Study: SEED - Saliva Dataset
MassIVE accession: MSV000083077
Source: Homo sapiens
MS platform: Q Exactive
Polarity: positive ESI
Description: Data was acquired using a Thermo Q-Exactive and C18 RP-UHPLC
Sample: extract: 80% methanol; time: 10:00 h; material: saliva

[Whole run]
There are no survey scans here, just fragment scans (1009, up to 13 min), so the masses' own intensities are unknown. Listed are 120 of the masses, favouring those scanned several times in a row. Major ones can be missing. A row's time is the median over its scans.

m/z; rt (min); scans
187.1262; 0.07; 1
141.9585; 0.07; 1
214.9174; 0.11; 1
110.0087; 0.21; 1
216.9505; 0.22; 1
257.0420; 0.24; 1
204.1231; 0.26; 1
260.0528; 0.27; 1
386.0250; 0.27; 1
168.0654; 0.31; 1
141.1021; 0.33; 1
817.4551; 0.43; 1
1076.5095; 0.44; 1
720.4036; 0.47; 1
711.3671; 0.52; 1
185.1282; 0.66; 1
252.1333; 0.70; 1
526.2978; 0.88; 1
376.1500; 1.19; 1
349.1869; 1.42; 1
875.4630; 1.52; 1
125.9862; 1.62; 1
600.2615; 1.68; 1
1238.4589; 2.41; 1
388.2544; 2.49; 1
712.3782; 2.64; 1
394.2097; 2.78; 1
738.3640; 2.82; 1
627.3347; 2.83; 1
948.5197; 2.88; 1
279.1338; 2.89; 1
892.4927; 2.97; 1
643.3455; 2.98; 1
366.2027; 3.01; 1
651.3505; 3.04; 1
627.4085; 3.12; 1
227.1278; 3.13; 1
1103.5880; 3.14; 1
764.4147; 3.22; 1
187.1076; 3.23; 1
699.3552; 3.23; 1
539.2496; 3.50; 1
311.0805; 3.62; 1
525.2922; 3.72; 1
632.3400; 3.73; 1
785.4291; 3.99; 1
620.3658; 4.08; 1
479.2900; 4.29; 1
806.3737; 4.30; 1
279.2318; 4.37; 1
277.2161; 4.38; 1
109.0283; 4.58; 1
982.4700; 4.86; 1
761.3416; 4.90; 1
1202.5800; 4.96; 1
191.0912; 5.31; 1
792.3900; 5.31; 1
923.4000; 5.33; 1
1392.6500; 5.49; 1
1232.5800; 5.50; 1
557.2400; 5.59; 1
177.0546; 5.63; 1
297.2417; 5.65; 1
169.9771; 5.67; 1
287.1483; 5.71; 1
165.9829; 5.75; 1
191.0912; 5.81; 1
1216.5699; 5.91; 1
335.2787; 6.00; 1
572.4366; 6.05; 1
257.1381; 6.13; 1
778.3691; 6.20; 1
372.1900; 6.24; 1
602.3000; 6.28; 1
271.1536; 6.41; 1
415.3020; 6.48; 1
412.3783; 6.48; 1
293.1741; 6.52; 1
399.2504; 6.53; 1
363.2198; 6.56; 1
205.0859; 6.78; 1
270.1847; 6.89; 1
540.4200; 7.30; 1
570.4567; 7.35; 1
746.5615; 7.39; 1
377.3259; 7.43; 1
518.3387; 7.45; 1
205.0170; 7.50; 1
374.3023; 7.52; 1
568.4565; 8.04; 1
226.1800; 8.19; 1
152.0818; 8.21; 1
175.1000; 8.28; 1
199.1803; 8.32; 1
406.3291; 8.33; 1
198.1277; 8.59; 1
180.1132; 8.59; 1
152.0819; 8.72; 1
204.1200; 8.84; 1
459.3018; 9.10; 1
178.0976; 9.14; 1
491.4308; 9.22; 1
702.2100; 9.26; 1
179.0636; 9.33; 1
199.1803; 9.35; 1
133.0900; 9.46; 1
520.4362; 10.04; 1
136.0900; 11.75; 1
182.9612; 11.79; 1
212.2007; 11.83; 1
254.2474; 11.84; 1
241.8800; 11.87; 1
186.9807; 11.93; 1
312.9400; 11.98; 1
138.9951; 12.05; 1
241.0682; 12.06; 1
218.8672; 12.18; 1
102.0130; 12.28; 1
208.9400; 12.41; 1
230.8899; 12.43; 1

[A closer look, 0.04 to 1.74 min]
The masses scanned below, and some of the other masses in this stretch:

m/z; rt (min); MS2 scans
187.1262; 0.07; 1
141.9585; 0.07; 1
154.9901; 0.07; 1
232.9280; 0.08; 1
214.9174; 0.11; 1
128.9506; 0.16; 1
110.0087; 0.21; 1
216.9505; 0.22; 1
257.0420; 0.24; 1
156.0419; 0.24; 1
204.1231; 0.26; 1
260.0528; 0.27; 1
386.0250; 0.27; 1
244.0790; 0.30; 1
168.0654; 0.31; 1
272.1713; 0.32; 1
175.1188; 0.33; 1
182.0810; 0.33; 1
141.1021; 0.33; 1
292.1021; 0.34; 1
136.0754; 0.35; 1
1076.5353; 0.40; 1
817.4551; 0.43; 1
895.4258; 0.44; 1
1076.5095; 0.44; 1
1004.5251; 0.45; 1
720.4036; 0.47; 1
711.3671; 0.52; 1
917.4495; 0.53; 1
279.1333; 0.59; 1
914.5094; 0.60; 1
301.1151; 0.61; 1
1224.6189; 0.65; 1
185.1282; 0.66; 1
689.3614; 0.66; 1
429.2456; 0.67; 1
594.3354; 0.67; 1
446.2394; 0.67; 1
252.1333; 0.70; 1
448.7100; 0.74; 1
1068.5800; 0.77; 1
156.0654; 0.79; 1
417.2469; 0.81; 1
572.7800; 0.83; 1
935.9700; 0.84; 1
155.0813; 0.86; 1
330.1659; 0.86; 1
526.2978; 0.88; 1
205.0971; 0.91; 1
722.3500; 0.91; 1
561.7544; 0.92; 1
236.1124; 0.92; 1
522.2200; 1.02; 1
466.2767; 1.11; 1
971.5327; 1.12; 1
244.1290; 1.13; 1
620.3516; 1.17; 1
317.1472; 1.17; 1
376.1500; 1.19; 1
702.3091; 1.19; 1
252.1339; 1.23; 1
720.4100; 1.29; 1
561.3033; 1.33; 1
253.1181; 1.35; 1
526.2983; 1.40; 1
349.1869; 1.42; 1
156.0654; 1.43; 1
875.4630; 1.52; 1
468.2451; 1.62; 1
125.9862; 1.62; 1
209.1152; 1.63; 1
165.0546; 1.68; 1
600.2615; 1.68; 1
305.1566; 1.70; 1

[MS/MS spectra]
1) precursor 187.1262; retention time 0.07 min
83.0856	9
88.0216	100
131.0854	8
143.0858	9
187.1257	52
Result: Ion C9H19N2S+, likely [M+H]+ of C9H18N2S; structure open.
Chance of each structure for C9H18N2S [M+H]+: N,4-diethyl-4-methyl-1,3-thiazinan-2-imine, CCN=C1NC(C)(CC)CCS1 (4%) | CSCC(N)=NC1CCCCC1 (in silico) (3%) | 3-butyl-2,3,6,7-tetrahydro-1,4-thiazepin-5-amine, CCCCC1CSCCC(N)=N1 (3%) | none of these (90%)
Peak assignments: 83.0856 C6H11+ | 88.0216 C3H6NS+ | 187.1257 C9H19N2S+ precursor

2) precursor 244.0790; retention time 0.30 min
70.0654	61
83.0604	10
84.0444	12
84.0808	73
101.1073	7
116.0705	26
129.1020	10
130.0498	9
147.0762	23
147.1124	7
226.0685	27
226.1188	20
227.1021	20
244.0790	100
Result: Ion C8H15NNaO6+, likely [M+Na]+ of C8H15NO6; structure open.
Peak assignments: 70.0654 C4H8N+ | 84.0444 C4H6NO+ | 84.0808 C5H10N+ | 116.0705 C5H10NO2+ | 130.0498 C5H8NO3+ | 226.0685 C8H13NNaO5+ | 244.0790 C8H15NNaO6+ precursor

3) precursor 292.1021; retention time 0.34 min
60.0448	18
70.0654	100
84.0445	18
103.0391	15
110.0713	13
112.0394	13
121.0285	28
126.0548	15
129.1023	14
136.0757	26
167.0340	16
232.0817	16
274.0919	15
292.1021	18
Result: Ion formula C11H18NO8+; adduct and structure open.
Peak assignments: 60.0448 C2H6NO+ | 70.0654 C4H8N+ | 84.0445 C4H6NO+ | 103.0391 C4H7O3+ | 112.0394 C5H6NO2+ | 121.0285 C7H5O2+ | 126.0548 C6H8NO2+ | 136.0757 C8H10NO+ | 167.0340 C8H7O4+ | 232.0817 C9H14NO6+ | 274.0919 C11H16NO7+ | 292.1021 C11H18NO8+ precursor

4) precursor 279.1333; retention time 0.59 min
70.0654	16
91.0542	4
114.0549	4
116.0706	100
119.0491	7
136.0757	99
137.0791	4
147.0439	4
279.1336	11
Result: Putatively tyrosyl-proline (C14H18N2O4, [M+H]+): NC(Cc1ccc(O)cc1)C(=O)N1CCCC1C(=O)O.
Peak assignments: 70.0654 C4H8N+ pyrrolinium (proline/pyrrolidine immonium) | 91.0542 C7H7+ benzyl/tropylium | 114.0549 C5H8NO2+ from *N1CCCC1C(=O)O | 116.0706 C5H10NO2+ from *N1CCCC1C(=O)O | 119.0491 C8H7O+ | 136.0757 C8H10NO+ tyrosine immonium | 147.0439 C9H7O2+ | 279.1336 C14H19N2O4+ precursor

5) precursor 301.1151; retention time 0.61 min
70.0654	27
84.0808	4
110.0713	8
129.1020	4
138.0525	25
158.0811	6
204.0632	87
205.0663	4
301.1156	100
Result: Elutes with scan 4, and the two masses fit one molecule, C14H18N2O4, as [M+H]+ there and [M+Na]+ here. That would make the ion C14H18N2NaO4+.
Chance of each structure for C14H18N2O4 [M+Na]+: prolyltyrosine, O=C(O)C(Cc1ccc(O)cc1)NC(=O)C1CCCN1 (15%) | tyrosyl-proline, NC(Cc1ccc(O)cc1)C(=O)N1CCCC1C(=O)O (14%) | none of these (71%)
Peak assignments: 70.0654 C4H8N+ | 84.0808 C5H10N+ | 129.1020 C6H13N2O+ | 138.0525 C5H9NNaO2+ | 158.0811 C7H12NO3+ | 204.0632 C9H11NNaO3+ | 301.1156 C14H18N2NaO4+ precursor

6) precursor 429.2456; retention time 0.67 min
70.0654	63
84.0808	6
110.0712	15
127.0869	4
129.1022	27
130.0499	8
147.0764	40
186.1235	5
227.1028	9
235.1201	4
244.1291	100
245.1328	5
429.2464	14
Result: Ion C18H33N6O6+, likely [M+H]+ of C18H32N6O6; structure open. Likely class: Polypeptides.
Chance of each structure for C18H32N6O6 [M+H]+: NCCCCC(NC(=O)CN)C(=O)N1CCCC1C(=O)NC(CCC(N)=O)C(=O)O (in silico) (20%) | none of these (80%)
Peak assignments: 70.0654 C4H8N+ | 84.0808 C5H10N+ | 110.0712 C5H8N3+ | 129.1022 C6H13N2O+ | 130.0499 C5H8NO3+ | 147.0764 C5H11N2O3+ | 186.1235 C8H16N3O2+ | 227.1028 C10H15N2O4+ | 244.1291 C10H18N3O4+ | 429.2464 C18H33N6O6+ precursor

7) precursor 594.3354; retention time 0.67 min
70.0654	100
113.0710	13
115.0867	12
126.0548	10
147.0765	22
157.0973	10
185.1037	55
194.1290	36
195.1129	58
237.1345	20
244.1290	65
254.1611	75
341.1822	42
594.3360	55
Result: Ion C26H44N9O7+, likely [M+H]+ of C26H43N9O7; structure open. Likely class: Polypeptides.
Chance of each structure for C26H43N9O7 [M+H]+: N=C(N)NCCCC(NC(=O)C1CCCN1)C(=O)N1CCCC1C(=O)N1CCCC1C(=O)NC(CCC(N)=O)C(=O)O (in silico) (22%) | none of these (78%)
Peak assignments: 70.0654 C4H8N+ | 113.0710 C5H9N2O+ | 115.0867 C5H11N2O+ | 126.0548 C6H8NO2+ | 147.0765 C5H11N2O3+ | 157.0973 C7H13N2O2+ | 185.1037 C7H13N4O2+ | 194.1290 C10H16N3O+ | 195.1129 C10H15N2O2+ | 237.1345 C11H17N4O2+ | 244.1290 C10H18N3O4+ | 254.1611 C11H20N5O2+ | 594.3360 C26H44N9O7+ precursor

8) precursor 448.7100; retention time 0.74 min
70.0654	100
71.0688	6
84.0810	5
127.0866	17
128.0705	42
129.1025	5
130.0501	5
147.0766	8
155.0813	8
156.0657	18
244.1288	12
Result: By mass alone: 156.0657 C7H10NO3+, 155.0813 C7H11N2O2+, 147.0766 C5H11N2O3+, 130.0501 C5H8NO3+, 129.1025 C6H13N2O+, 128.0705 C6H10NO2+, 127.0866 C6H11N2O+, 84.0810 C5H10N+, 70.0654 C4H8N+. Often a marker: 70.0654 (proline immonium); isomers are possible. Formula: undetermined. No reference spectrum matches.

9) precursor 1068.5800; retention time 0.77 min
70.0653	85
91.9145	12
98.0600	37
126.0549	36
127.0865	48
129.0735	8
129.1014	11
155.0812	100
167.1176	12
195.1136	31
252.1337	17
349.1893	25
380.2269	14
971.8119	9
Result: By mass alone: 127.0865 C6H11N2O+, 126.0549 C6H8NO2+, 98.0600 C5H8NO+, 70.0653 C4H8N+. Often a marker: 70.0653 (proline immonium); isomers are possible. Formula: undetermined. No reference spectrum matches.

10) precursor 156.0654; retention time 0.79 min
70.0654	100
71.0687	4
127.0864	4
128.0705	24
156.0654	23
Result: Ion formula C7H10NO3+; adduct and structure open.
Chance of each structure for C7H9NO3 [M+H]+: 6,7,8,8a-tetrahydropyrrolo[2,1-c][1,4]oxazine-1,4-dione, O=C1OCC(=O)N2CCCC12 (17%) | 6,7,8,8a-tetrahydro-4H-pyrrolo[2,1-c][1,4]oxazine-1,3-dione, O=C1CN2CCCC2C(=O)O1 (3%) | none of these (80%)
Peak assignments: 70.0654 C4H8N+ | 128.0705 C6H10NO2+ | 156.0654 C7H10NO3+ precursor

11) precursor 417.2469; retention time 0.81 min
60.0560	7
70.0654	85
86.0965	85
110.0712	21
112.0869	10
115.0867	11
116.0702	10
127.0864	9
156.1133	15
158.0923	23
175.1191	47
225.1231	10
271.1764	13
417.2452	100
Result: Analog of isoleucylarginine (CCC(C)C(N)C(=O)NC(CCCN=C(N)N)C(=O)O); mass difference +129.0426, +C5H7NO3. (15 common, 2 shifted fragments) So [M+H]+ of C17H32N6O6. Treat the relationship as a lead only.
Peak assignments: 70.0654 C4H8N+ | 86.0965 C5H12N+ | 112.0869 C5H10N3+ | 115.0867 C5H11N2O+ | 116.0702 C5H10NO2+ | 156.1133 C7H14N3O+ | 158.0923 C6H12N3O2+ | 175.1191 C6H15N4O2+ | 417.2452 C17H33N6O6+ precursor

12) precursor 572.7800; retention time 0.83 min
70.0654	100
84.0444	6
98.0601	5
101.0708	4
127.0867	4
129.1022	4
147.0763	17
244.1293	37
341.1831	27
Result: By mass alone: 147.0763 C5H11N2O3+, 98.0601 C5H8NO+, 84.0444 C4H6NO+, 70.0654 C4H8N+. Often a marker: 70.0654 (proline immonium); isomers are possible. Formula: undetermined. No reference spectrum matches.

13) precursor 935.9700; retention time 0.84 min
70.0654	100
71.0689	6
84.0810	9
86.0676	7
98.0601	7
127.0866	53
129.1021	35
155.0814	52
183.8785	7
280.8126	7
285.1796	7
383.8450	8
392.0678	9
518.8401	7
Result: By mass alone: 155.0814 C7H11N2O2+, 129.1021 C6H13N2O+, 127.0866 C6H11N2O+, 98.0601 C5H8NO+, 84.0810 C5H10N+, 70.0654 C4H8N+. Often a marker: 70.0654 (proline immonium); isomers are possible. Formula: undetermined. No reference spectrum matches.

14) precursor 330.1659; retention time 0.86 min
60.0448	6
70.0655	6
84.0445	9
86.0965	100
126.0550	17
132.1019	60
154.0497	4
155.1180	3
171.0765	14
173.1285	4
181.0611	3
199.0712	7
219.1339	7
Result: Ion C14H24N3O6+, likely [M+H]+ of C14H23N3O6; structure open.
Chance of each structure for C14H23N3O6 [M+H]+: CC(C)CC(NC(=O)C(CO)NC(=O)C1CCC(=O)N1)C(=O)O (in silico) (7%) | CCC(C)C(NC(=O)C(CO)NC(=O)C1CCC(=O)N1)C(=O)O (in silico) (7%) | none of these (86%)
Peak assignments: 60.0448 C2H6NO+ | 70.0655 C4H8N+ | 84.0445 C4H6NO+ | 86.0965 C5H12N+ | 126.0550 C6H8NO2+ | 132.1019 C6H14NO2+ | 154.0497 C7H8NO3+ | 171.0765 C7H11N2O3+ | 199.0712 C8H11N2O4+ | 219.1339 C9H19N2O4+

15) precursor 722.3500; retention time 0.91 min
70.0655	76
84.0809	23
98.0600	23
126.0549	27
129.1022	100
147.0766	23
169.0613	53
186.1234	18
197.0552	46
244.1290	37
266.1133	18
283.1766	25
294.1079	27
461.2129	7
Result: By mass alone: 147.0766 C5H11N2O3+, 129.1022 C6H13N2O+, 126.0549 C6H8NO2+, 98.0600 C5H8NO+, 84.0809 C5H10N+, 70.0655 C4H8N+. Often a marker: 84.0809 (lysine or pipecolate immonium), 70.0655 (proline immonium); isomers are possible. Formula: undetermined. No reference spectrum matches.

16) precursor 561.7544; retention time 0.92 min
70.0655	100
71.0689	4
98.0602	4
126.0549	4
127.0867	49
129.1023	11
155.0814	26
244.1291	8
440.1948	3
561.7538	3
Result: By mass alone: 155.0814 C7H11N2O2+, 129.1023 C6H13N2O+, 127.0867 C6H11N2O+, 70.0655 C4H8N+. Often a marker: 70.0655 (proline immonium); isomers are possible. Formula: undetermined. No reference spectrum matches.

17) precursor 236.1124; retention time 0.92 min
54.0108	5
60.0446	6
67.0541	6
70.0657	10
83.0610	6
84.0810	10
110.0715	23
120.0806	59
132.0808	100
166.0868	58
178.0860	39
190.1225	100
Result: Ion formula probably C9H18NO6+. This spectrum alone may not be enough to confirm it. Much of the strong signal is not assigned to this ion.

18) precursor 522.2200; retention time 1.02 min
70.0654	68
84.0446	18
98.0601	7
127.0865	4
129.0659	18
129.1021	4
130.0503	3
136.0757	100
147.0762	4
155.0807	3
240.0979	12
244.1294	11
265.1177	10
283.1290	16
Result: Ion C23H32N5O9+, likely [M+H]+ of C23H31N5O9; structure open.
Peak assignments: 70.0654 C4H8N+ | 84.0446 C4H6NO+ | 98.0601 C5H8NO+ | 127.0865 C6H11N2O+ | 129.0659 C5H9N2O2+ | 136.0757 C8H10NO+ | 240.0979 C10H14N3O4+ | 244.1294 C10H18N3O4+ | 265.1177 C13H17N2O4+ | 283.1290 C13H19N2O5+

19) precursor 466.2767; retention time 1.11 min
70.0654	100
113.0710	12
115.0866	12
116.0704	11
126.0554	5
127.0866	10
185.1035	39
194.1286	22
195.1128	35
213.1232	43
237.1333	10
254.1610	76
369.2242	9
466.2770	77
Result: Ion C21H36N7O5+, likely [M+H]+ of C21H35N7O5; structure open. Likely class: Polypeptides.
Chance of each structure for C21H35N7O5 [M+H]+: N=C(N)NCCCC(NC(=O)C1CCCN1)C(=O)N1CCCC1C(=O)N1CCCC1C(=O)O (in silico) (19%) | N=C(N)NCCCC(N)C(=O)N1CCCC1C(=O)N1CCCC1C(=O)N1CCCC1C(=O)O (in silico) (3%) | none of these (78%)
Peak assignments: 70.0654 C4H8N+ | 113.0710 C5H9N2O+ | 115.0866 C5H11N2O+ | 116.0704 C5H10NO2+ | 126.0554 C6H8NO2+ | 127.0866 C6H11N2O+ | 185.1035 C7H13N4O2+ | 194.1286 C10H16N3O+ | 195.1128 C10H15N2O2+ | 213.1232 C10H17N2O3+ | 254.1610 C11H20N5O2+ | 369.2242 C16H29N6O4+ | 466.2770 C21H36N7O5+ precursor

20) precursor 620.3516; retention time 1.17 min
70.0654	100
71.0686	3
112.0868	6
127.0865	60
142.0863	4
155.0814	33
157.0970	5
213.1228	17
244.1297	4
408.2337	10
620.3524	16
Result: Ion C28H46N9O7+, likely [M+H]+ of C28H45N9O7; structure open. Likely class: Polypeptides.
Chance of each structure for C28H45N9O7 [M+H]+: NCC(=O)N1CCCC1C(=O)NC(CCCN=C(N)N)C(=O)N1CCCC1C(=O)N1CCCC1C(=O)N1CCCC1C(=O)O (36%) | none of these (64%)
Peak assignments: 70.0654 C4H8N+ | 112.0868 C5H10N3+ | 127.0865 C6H11N2O+ | 142.0863 C7H12NO2+ | 155.0814 C7H11N2O2+ | 157.0970 C7H13N2O2+ | 213.1228 C10H17N2O3+ | 408.2337 C18H30N7O4+ | 620.3524 C28H46N9O7+ precursor

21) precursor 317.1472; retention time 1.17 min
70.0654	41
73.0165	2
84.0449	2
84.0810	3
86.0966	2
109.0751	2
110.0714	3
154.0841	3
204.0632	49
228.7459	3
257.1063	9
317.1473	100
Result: Tentatively H-Leu-Tyr-OH, CC(C)CC(N)C(=O)NC(Cc1ccc(O)cc1)C(=O)O or a related isomer (C15H22N2O4, [M+Na]+).
Chance of each structure for C15H22N2O4 [M+Na]+: H-Leu-Tyr-OH, CC(C)CC(N)C(=O)NC(Cc1ccc(O)cc1)C(=O)O (9%) | Ile-Tyr, CCC(C)C(N)C(=O)NC(Cc1ccc(O)cc1)C(=O)O (9%) | H-Tyr-Leu-OH, CC(C)CC(NC(=O)C(N)Cc1ccc(O)cc1)C(=O)O (9%) | H-Tyr-Ile-OH, CCC(C)C(NC(=O)C(N)Cc1ccc(O)cc1)C(=O)O (5%) | none of these (68%)
Peak assignments: 70.0654 C4H8N+ | 84.0449 C4H6NO+ | 84.0810 C5H10N+ | 86.0966 C5H12N+ | 154.0841 C6H13NNaO2+ | 204.0632 C9H11NNaO3+ | 317.1473 C15H22N2NaO4+ precursor

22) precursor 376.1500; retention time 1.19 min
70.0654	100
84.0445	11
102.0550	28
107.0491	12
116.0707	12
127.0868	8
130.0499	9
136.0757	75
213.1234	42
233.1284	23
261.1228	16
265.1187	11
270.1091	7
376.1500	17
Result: Ion C18H22N3O6+, likely [M+H]+ of C18H21N3O6; structure open.
Chance of each structure: O=C(O)CC1NC(=O)C(Cc2ccc(O)cc2)NC(=O)C2CCCN2C1=O as [M+H]+ (in silico) (8%) | Tyr-Asp-Pro, NC(Cc1ccc(O)cc1)C(=O)NC(CC(=O)O)C(=O)N1CCCC1C(=O)O as [M+H-H2O]+ (4%) | none of these (88%)
Peak assignments: 70.0654 C4H8N+ | 84.0445 C4H6NO+ | 102.0550 C4H8NO2+ | 107.0491 C7H7O+ | 116.0707 C5H10NO2+ | 127.0868 C6H11N2O+ | 130.0499 C5H8NO3+ | 136.0757 C8H10NO+ | 213.1234 C10H17N2O3+ | 233.1284 C13H17N2O2+ | 261.1228 C14H17N2O3+ | 265.1187 C13H17N2O4+ | 270.1091 C11H16N3O5+ | 376.1500 C18H22N3O6+ precursor

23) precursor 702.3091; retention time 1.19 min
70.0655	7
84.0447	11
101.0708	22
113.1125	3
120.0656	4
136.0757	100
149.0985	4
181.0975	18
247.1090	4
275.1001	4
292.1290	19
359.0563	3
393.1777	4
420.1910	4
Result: Ion C32H44N7O11+, likely [M+H]+ of C32H43N7O11; structure open. Likely class: Polypeptides.
Chance of each structure for C32H43N7O11 [M+H]+: CC(O)C(NC(=O)C(Cc1ccc(O)cc1)NC(=O)C(CCC(N)=O)NC(=O)C(CCC(N)=O)NC(=O)C(N)Cc1ccc(O)cc1)C(=O)O (in silico) (22%) | none of these (78%)
Peak assignments: 70.0655 C4H8N+ | 84.0447 C4H6NO+ | 101.0708 C4H9N2O+ | 120.0656 C4H10NO3+ | 136.0757 C8H10NO+ | 181.0975 C9H13N2O2+ | 292.1290 C14H18N3O4+ | 393.1777 C18H25N4O6+

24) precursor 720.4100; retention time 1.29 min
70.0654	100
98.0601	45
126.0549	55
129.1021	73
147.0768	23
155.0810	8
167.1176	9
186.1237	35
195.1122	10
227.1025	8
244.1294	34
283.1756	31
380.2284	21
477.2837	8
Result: By mass alone: 147.0768 C5H11N2O3+, 129.1021 C6H13N2O+, 126.0549 C6H8NO2+, 98.0601 C5H8NO+, 70.0654 C4H8N+. Often a marker: 70.0654 (proline immonium); isomers are possible. Formula candidates: C34H62N3O11S+ 0.18. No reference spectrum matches.

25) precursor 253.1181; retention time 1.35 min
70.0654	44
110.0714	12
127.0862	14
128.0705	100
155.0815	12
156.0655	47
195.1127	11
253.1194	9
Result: Ion formula C12H17N2O4+; adduct and structure open. Likely class: Carboxylic acids and derivatives.
Chance of each structure for C12H16N2O4 [M+H]+: O=C1OCC(=O)N2CCCC2C(=O)N2CCCC12 (in silico) (9%) | O=C(NCc1ccco1)C1CCCN1C(=O)CO (in silico) (5%) | none of these (86%)
Peak assignments: 70.0654 C4H8N+ | 127.0862 C6H11N2O+ | 128.0705 C6H10NO2+ | 155.0815 C7H11N2O2+ | 156.0655 C7H10NO3+ | 195.1127 C10H15N2O2+ | 253.1194 C12H17N2O4+ precursor

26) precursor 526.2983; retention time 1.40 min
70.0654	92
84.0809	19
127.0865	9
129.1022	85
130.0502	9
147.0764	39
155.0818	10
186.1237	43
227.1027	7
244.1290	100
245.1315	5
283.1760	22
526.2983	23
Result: Ion formula C23H40N7O7+; adduct and structure open. Likely class: Polypeptides.
Peak assignments: 70.0654 C4H8N+ | 84.0809 C5H10N+ | 127.0865 C6H11N2O+ | 129.1022 C6H13N2O+ | 130.0502 C5H8NO3+ | 147.0764 C5H11N2O3+ | 155.0818 C7H11N2O2+ | 186.1237 C8H16N3O2+ | 227.1027 C10H15N2O4+ | 244.1290 C10H18N3O4+ | 526.2983 C23H40N7O7+ precursor

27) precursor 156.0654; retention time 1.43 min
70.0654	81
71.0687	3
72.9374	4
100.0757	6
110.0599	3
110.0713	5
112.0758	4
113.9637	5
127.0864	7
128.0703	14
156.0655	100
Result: Ion formula C7H10NO3+; adduct and structure open.
Chance of each structure for C7H9NO3 [M+H]+: 6,7,8,8a-tetrahydropyrrolo[2,1-c][1,4]oxazine-1,4-dione, O=C1OCC(=O)N2CCCC12 (17%) | 6,7,8,8a-tetrahydro-4H-pyrrolo[2,1-c][1,4]oxazine-1,3-dione, O=C1CN2CCCC2C(=O)O1 (3%) | none of these (80%)
Peak assignments: 70.0654 C4H8N+ | 100.0757 C5H10NO+ | 110.0599 C6H8NO+ | 112.0758 C6H10NO+ | 128.0703 C6H10NO2+ | 156.0655 C7H10NO3+ precursor

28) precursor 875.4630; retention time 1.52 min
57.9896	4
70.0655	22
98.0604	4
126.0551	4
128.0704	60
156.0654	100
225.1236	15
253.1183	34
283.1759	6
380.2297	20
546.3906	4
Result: By mass alone: 156.0654 C7H10NO3+, 128.0704 C6H10NO2+, 70.0655 C4H8N+. Often a marker: 70.0655 (proline immonium); isomers are possible. Formula: undetermined. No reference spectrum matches.

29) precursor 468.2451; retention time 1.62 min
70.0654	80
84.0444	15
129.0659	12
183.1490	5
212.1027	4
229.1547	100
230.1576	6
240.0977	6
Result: Ion formula C21H34N5O7+; adduct and structure open.
Peak assignments: 70.0654 C4H8N+ | 84.0444 C4H6NO+ | 129.0659 C5H9N2O2+ | 183.1490 C10H19N2O+ | 229.1547 C11H21N2O3+ | 240.0977 C10H14N3O4+

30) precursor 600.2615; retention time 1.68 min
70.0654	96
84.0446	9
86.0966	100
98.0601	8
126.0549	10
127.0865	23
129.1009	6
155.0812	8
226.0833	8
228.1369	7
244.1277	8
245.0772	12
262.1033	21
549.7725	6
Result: Ion C24H38N7O11+, likely [M+H]+ of C24H37N7O11; structure open. A better scan would help confirm this.
Peak assignments: 70.0654 C4H8N+ | 84.0446 C4H6NO+ | 86.0966 C5H12N+ | 98.0601 C5H8NO+ | 126.0549 C6H8NO2+ | 127.0865 C6H11N2O+ | 155.0812 C7H11N2O2+ | 226.0833 C10H8N7+ | 262.1033 C9H16N3O6+

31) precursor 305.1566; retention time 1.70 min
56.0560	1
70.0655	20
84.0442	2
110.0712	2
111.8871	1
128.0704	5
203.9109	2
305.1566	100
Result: By mass alone: 110.0712 C5H8N3+, 84.0442 C4H6NO+, 70.0655 C4H8N+. Often a marker: 70.0655 (proline immonium); isomers are possible. Formula candidates: C10H21N6O5+ 0.36. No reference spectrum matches.

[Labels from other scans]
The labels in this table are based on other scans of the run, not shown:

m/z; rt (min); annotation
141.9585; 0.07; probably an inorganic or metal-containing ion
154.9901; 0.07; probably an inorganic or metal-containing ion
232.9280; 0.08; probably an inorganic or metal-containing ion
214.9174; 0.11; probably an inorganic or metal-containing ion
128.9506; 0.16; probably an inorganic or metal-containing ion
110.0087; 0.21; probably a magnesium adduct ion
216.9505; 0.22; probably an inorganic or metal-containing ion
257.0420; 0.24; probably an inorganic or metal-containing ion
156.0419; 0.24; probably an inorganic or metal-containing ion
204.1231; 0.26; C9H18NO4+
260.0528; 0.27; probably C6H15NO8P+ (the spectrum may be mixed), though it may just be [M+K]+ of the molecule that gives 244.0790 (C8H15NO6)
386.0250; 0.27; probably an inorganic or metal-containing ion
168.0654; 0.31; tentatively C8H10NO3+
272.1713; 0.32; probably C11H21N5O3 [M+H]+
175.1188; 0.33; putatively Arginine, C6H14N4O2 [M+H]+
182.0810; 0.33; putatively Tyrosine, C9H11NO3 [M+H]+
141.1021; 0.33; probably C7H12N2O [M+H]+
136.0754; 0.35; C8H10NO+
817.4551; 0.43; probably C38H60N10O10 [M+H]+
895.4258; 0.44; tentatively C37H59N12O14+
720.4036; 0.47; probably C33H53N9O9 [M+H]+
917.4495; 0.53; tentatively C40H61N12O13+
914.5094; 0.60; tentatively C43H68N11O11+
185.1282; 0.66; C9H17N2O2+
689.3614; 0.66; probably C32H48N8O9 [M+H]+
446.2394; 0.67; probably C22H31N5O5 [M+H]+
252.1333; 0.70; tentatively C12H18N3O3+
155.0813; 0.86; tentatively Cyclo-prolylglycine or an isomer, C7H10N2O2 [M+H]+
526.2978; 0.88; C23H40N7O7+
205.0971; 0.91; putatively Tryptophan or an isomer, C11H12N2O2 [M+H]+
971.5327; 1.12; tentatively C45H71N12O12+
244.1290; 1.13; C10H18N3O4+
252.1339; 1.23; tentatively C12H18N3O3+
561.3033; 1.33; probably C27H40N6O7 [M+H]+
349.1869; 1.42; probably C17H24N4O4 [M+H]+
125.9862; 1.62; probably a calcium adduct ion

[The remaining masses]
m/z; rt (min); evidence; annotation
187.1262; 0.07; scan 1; probably C9H18N2S [M+H]+
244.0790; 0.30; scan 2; probably C8H15NO6 [M+Na]+
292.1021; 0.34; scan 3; C11H18NO8+
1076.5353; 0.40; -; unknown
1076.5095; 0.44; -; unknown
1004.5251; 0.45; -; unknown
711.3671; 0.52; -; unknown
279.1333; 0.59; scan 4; putatively tyrosyl-proline, C14H18N2O4 [M+H]+
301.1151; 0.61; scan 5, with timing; probably [M+Na]+ of the molecule that gives 279.1333 (putatively tyrosyl-proline)
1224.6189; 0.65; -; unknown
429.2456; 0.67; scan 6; probably C18H32N6O6 [M+H]+
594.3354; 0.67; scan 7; probably C26H43N9O7 [M+H]+
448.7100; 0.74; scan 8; unknown
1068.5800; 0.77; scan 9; unknown
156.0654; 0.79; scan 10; C7H10NO3+
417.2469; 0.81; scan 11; probably C17H32N6O6 [M+H]+
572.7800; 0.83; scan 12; unknown
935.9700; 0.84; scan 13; unknown
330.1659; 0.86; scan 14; probably C14H23N3O6 [M+H]+
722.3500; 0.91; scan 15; unknown
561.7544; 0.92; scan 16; unknown
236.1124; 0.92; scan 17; tentatively C9H18NO6+ (the spectrum may be mixed)
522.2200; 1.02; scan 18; probably C23H31N5O9 [M+H]+
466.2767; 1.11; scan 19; probably C21H35N7O5 [M+H]+
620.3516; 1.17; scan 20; probably C28H45N9O7 [M+H]+
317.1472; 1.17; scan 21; tentatively H-Leu-Tyr-OH or an isomer, C15H22N2O4 [M+Na]+
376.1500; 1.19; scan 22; probably C18H21N3O6 [M+H]+
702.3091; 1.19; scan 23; probably C32H43N7O11 [M+H]+
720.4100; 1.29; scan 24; unknown
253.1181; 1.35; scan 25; C12H17N2O4+
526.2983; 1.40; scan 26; C23H40N7O7+
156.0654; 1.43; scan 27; C7H10NO3+
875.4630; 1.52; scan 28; unknown
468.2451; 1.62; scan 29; C21H34N5O7+
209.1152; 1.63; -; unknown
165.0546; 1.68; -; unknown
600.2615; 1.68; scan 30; probably C24H37N7O11 [M+H]+
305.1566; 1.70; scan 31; unknown

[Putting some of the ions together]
- At 0.59 min, 2 masses probably come from one molecule, putatively tyrosyl-proline (C14H18N2O4): 279.1333 [M+H]+ and 301.1151 [M+Na]+.